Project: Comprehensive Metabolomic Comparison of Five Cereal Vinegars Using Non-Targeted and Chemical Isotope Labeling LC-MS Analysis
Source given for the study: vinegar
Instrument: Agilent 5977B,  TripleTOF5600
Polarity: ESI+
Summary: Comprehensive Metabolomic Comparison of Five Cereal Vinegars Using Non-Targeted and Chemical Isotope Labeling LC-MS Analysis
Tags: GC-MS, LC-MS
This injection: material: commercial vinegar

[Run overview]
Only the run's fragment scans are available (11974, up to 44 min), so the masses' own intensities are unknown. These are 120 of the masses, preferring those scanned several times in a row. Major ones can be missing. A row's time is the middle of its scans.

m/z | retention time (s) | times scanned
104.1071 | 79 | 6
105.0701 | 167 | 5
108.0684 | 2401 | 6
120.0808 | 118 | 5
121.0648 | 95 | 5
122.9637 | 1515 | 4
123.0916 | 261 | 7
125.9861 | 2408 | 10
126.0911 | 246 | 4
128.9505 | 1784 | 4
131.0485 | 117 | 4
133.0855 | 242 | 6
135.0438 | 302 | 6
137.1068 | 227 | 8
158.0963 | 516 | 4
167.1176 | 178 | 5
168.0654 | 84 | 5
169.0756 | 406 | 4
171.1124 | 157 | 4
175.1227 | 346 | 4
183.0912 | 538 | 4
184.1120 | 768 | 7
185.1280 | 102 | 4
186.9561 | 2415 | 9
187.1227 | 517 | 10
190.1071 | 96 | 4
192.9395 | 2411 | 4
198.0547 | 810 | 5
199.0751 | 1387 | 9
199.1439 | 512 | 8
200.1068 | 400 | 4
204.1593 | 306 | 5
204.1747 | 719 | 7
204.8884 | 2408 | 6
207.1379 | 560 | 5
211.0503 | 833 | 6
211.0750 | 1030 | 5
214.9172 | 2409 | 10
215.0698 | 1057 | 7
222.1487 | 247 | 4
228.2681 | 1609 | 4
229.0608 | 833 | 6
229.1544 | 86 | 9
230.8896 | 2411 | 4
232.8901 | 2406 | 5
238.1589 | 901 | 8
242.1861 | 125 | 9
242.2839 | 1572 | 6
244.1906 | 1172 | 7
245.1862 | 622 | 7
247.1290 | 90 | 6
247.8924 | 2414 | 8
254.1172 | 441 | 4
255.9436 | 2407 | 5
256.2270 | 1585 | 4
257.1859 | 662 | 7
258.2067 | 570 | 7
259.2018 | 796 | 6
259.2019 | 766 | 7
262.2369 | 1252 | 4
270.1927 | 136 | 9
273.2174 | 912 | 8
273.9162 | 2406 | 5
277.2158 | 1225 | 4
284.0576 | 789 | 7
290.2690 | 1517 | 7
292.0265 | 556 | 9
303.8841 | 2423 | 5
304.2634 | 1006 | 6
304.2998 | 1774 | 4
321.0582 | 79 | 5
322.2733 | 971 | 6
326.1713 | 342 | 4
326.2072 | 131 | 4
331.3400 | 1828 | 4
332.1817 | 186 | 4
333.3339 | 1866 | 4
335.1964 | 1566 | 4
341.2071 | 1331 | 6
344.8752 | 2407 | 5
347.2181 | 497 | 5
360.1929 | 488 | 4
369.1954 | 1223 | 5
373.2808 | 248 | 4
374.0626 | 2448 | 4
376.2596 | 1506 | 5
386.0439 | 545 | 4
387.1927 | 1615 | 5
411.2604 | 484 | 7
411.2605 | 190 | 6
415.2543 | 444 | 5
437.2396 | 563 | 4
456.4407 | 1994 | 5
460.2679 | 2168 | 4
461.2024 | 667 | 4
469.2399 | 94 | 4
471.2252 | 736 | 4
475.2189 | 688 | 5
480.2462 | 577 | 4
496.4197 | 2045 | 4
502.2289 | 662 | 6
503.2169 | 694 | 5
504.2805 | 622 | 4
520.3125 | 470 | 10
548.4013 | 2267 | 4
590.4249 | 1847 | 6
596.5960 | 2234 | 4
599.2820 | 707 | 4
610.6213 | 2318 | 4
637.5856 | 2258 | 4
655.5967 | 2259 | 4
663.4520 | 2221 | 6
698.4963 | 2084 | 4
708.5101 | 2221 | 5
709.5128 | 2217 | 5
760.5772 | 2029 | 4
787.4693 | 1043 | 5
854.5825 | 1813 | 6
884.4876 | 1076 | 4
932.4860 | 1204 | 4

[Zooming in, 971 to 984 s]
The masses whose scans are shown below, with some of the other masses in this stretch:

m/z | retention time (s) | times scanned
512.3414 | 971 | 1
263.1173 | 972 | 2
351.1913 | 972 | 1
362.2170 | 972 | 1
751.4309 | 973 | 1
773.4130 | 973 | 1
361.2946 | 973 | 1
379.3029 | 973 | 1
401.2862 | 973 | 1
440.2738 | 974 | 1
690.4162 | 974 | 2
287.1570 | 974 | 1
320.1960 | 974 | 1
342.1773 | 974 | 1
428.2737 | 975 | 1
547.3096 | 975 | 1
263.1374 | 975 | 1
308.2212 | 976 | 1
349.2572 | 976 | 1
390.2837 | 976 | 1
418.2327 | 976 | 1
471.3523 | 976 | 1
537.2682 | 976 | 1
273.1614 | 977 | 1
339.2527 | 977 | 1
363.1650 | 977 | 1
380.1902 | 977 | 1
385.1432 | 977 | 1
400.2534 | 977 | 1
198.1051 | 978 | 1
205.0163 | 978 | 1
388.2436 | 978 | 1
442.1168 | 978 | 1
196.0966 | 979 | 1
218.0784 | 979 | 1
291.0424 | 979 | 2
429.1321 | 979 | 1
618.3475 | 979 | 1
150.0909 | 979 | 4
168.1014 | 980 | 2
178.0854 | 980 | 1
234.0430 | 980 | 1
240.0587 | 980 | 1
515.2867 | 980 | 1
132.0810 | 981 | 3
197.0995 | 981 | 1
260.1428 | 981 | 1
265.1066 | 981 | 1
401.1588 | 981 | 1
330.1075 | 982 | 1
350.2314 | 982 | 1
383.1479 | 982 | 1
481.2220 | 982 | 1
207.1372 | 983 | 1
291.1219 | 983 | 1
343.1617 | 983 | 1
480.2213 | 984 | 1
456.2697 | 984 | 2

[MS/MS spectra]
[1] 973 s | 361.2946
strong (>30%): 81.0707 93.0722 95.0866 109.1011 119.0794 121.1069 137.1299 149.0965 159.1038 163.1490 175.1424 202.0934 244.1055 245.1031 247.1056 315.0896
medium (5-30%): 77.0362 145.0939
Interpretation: Low-mass fragments fit 163.1490 C12H19+, 109.1011 C8H13+, 95.0866 C7H11+, 81.0707 C6H9+.

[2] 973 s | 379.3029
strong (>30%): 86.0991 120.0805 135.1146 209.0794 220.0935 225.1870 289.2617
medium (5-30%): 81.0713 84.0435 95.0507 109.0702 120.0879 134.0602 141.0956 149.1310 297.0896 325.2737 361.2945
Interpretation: Neutral losses: H2O to 361.2945, 3 H2O to 325.2737. Low-mass fragments fit 120.0805 C8H10N+. Often a marker: 120.0805 (phenylalanine immonium); isomers are possible.

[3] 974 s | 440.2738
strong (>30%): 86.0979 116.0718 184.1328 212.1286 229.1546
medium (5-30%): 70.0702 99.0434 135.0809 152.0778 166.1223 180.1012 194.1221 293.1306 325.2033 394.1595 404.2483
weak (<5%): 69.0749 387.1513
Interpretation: Best ion formula, uncertain: C22H38N3O6+. Estimated probability 0.81.
Peaks:
  325.2033 = C18H29O5+
  229.1546 = C11H21N2O3+
  212.1286 = C11H18NO3+
  184.1328 = C10H18NO2+
  180.1012 = C10H14NO2+
  166.1223 = C10H16NO+
  135.0809 = C9H11O+
  116.0718 = C5H10NO2+
  99.0434 = C5H7O2+

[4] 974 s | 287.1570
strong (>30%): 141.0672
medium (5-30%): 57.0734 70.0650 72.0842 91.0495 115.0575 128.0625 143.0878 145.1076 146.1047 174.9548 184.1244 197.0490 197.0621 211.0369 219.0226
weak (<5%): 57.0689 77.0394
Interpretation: Low-mass fragments fit 145.1076 C5H13N4O+, 70.0650 C4H8N+.

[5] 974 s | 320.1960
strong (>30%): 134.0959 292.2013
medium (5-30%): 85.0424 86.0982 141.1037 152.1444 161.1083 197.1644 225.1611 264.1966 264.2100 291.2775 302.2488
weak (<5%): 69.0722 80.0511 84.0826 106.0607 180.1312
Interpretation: Best ion formula, uncertain: C17H26N3O3+. Estimated probability 0.73.
Peaks:
  292.2013 = C16H26N3O2+ loss of CO
  264.1966 = C16H26NO2+ loss of CN2O
  225.1611 = C12H21N2O2+ loss of C5H5NO
  197.1644 = C11H21N2O+
  161.1083 = C10H13N2+
  152.1444 = C10H18N+
  134.0959 = C9H12N+

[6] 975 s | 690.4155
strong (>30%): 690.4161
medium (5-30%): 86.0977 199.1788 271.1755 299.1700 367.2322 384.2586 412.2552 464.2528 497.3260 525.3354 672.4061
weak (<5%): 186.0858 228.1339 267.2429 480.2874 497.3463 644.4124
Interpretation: Neutral losses: H2O to 672.4061, CH2O2 to 644.4124. Low-mass fragments fit 86.0977 C5H12N+. Often a marker: 86.0977 (leucine or isoleucine immonium); isomers are possible.

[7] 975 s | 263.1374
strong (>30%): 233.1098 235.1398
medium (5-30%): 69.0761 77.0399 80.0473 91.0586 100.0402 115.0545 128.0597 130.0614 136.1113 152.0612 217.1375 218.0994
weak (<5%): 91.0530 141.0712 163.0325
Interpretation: Low-mass fragments fit 115.0545 C9H7+, 100.0402 C4H6NO2+.

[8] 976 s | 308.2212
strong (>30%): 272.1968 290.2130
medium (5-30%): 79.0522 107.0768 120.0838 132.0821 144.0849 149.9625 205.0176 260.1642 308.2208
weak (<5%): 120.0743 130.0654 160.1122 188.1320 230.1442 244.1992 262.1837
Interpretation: Best ion formula, uncertain: C18H30NO3+. This spectrum alone may not be enough to confirm it. Estimated probability 0.69.
Peaks:
  308.2208 = precursor
  290.2130 = C18H28NO2+ loss of H2O
  260.1642 = C16H22NO2+
  160.1122 = C11H14N+
  132.0821 = C9H10N+

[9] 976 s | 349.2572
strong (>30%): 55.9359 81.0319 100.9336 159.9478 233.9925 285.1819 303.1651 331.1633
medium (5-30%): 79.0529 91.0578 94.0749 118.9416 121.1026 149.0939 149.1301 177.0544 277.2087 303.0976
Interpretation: Unknown.

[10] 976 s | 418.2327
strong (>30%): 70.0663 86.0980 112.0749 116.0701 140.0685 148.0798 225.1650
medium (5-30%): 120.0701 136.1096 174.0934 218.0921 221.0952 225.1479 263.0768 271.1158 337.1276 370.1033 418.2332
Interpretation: Low-mass fragments fit 116.0701 C5H10NO2+, 70.0663 C4H8N+. Often a marker: 70.0663 (proline immonium); isomers are possible.

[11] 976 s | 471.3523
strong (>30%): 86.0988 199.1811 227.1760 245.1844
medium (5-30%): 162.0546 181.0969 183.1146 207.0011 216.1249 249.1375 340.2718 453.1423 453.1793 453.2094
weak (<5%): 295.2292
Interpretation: Likely formula C24H46N4O5 ([M+H]+, ion C24H47N4O5+).

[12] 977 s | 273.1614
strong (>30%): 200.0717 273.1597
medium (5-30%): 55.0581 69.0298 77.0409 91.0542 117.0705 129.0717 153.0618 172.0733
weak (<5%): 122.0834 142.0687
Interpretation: Low-mass fragments fit 117.0705 C9H9+, 91.0542 C7H7+. Often a marker: 91.0542 (benzyl or tropylium); isomers are possible.

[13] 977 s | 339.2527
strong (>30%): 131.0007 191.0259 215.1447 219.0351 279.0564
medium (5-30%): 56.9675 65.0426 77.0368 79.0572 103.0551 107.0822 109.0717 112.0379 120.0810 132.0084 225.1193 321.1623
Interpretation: Low-mass fragments fit 120.0810 C8H10N+, 103.0551 C8H7+.

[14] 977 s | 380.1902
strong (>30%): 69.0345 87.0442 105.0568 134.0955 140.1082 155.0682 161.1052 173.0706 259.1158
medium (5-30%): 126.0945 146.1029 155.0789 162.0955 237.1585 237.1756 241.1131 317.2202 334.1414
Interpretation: Low-mass fragments fit 140.1082 C8H14NO+, 87.0442 C4H7O2+, 69.0345 C4H5O+.

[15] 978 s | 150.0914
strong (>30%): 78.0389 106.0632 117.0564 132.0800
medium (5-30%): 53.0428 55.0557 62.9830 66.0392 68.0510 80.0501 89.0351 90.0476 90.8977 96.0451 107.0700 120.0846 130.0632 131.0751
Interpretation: Ion formula C9H12NO+; adduct and structure open. Possibly formed in the source. Estimated probability 0.90.
Peaks:
  132.0800 = C9H10N+ loss of H2O
  117.0564 = C8H7N+•
  96.0451 = C5H6NO+ loss of C4H6
  90.0476 = C7H6+•
  80.0501 = C5H6N+ loss of C4H6O

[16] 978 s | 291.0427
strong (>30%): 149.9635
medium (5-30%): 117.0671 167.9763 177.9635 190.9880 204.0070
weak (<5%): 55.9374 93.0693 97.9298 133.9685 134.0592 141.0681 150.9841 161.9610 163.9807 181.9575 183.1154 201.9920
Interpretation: Likely inorganic or metal-containing ion. Estimated probability 0.80.

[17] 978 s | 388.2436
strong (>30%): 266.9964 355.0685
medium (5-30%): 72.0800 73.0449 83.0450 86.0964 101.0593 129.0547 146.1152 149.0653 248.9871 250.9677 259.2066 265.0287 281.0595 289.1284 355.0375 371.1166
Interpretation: Likely siloxane background ion. Estimated probability 0.95.

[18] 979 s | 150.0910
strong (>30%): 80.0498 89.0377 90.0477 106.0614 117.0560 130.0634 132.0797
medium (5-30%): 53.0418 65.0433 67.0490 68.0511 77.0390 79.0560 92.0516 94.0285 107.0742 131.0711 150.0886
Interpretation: Ion formula C9H12NO+; adduct and structure open. Possibly formed in the source.

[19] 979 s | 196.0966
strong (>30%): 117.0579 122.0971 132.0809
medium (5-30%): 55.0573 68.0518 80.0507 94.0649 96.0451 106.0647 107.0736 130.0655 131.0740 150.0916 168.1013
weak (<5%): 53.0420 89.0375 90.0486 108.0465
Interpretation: Likely formula C10H13NO3 ([M+H]+, ion C10H14NO3+). Estimated probability 0.98.
Peaks:
  168.1013 = C9H14NO2+ loss of CO
  150.0916 = C9H12NO+ loss of CH2O2
  132.0809 = C9H10N+ loss of CH2O2 + H2O
  130.0655 = C9H8N+
  122.0971 = C8H12N+ loss of C2H2O3
  117.0579 = C8H7N+•
  107.0736 = C7H9N+•
  106.0647 = C7H8N+ loss of C3H6O3
  96.0451 = C5H6NO+
  94.0649 = C6H8N+
  80.0507 = C5H6N+

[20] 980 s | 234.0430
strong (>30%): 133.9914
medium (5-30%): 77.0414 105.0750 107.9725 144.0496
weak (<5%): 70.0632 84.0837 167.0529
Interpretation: Formula candidates: C8H12NO5S+, score 0.17.

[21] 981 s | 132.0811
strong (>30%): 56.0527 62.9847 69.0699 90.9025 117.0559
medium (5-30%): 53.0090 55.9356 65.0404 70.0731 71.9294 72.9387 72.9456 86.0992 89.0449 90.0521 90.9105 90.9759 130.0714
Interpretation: Ion formula C9H10N+; adduct and structure open. A better scan would help confirm this. Some main peaks are unassigned, so the spectrum may be mixed.

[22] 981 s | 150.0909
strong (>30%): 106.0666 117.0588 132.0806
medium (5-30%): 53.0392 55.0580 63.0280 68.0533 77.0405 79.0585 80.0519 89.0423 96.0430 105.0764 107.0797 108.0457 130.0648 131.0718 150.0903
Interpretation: Best ion formula, uncertain: C9H12NO+. Possibly formed in the source.

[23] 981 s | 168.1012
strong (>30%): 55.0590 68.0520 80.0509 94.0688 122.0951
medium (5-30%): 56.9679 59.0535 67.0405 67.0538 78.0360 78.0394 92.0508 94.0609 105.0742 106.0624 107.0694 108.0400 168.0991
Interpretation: Neutral losses: CH2O2 to 122.0951. Low-mass fragments fit 67.0538 C5H7+.

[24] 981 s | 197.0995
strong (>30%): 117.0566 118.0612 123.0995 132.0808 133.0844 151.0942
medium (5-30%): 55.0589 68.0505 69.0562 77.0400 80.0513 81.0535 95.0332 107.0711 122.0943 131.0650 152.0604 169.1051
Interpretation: Ion formula C10H14NO3+; adduct and structure open. What was isolated is the M+1 isotope of that ion.

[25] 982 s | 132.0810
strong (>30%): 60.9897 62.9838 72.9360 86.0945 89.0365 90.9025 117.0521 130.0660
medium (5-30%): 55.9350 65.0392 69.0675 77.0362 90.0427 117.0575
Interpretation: Ion formula C9H10N+; adduct and structure open. A better scan would help confirm this. Some main peaks are unassigned, so the spectrum may be mixed.

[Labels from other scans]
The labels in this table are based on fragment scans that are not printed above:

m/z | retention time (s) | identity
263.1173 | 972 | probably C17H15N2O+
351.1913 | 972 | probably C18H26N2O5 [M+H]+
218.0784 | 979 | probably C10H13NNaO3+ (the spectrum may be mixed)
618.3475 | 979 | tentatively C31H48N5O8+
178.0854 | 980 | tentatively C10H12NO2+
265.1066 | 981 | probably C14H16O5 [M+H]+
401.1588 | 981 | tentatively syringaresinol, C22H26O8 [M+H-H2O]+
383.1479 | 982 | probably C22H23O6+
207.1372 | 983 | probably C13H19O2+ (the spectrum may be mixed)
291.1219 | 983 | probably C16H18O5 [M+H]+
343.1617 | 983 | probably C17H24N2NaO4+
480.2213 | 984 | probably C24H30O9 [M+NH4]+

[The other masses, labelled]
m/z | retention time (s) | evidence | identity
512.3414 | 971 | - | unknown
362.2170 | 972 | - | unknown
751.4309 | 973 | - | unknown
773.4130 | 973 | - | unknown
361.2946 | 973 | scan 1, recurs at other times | unknown (perhaps background, or a peak's tail)
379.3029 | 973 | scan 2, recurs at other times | unknown (perhaps background, or a peak's tail)
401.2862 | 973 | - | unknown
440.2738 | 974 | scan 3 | tentatively C22H38N3O6+
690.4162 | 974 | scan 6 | unknown
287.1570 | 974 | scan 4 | unknown
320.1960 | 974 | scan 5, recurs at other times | tentatively C17H26N3O3+ (perhaps background, or a peak's tail)
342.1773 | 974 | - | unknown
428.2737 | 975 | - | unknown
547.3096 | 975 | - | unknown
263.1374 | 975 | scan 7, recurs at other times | unknown (perhaps background, or a peak's tail)
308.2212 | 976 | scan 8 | tentatively C18H30NO3+
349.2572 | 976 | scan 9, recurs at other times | unknown (perhaps background, or a peak's tail)
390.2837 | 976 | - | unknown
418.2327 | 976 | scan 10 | unknown
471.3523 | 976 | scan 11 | probably C24H46N4O5 [M+H]+
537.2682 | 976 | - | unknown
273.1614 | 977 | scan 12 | unknown
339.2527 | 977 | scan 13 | unknown
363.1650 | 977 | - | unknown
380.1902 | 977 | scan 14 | unknown
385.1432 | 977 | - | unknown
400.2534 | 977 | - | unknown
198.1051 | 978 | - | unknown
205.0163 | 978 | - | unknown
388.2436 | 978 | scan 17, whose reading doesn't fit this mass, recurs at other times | unknown (perhaps background, or a peak's tail)
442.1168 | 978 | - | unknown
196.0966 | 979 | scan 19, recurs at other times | probably C10H13NO3 [M+H]+ (perhaps background, or a peak's tail)
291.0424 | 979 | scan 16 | probably an inorganic or metal-containing ion
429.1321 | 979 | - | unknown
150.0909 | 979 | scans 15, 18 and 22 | probably C9H12NO+
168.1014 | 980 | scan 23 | unknown
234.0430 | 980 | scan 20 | unknown
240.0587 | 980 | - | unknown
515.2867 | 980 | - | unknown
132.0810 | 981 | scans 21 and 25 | probably C9H10N+ (the spectrum may be mixed)
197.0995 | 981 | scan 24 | perhaps an isotope peak of C10H14NO3+
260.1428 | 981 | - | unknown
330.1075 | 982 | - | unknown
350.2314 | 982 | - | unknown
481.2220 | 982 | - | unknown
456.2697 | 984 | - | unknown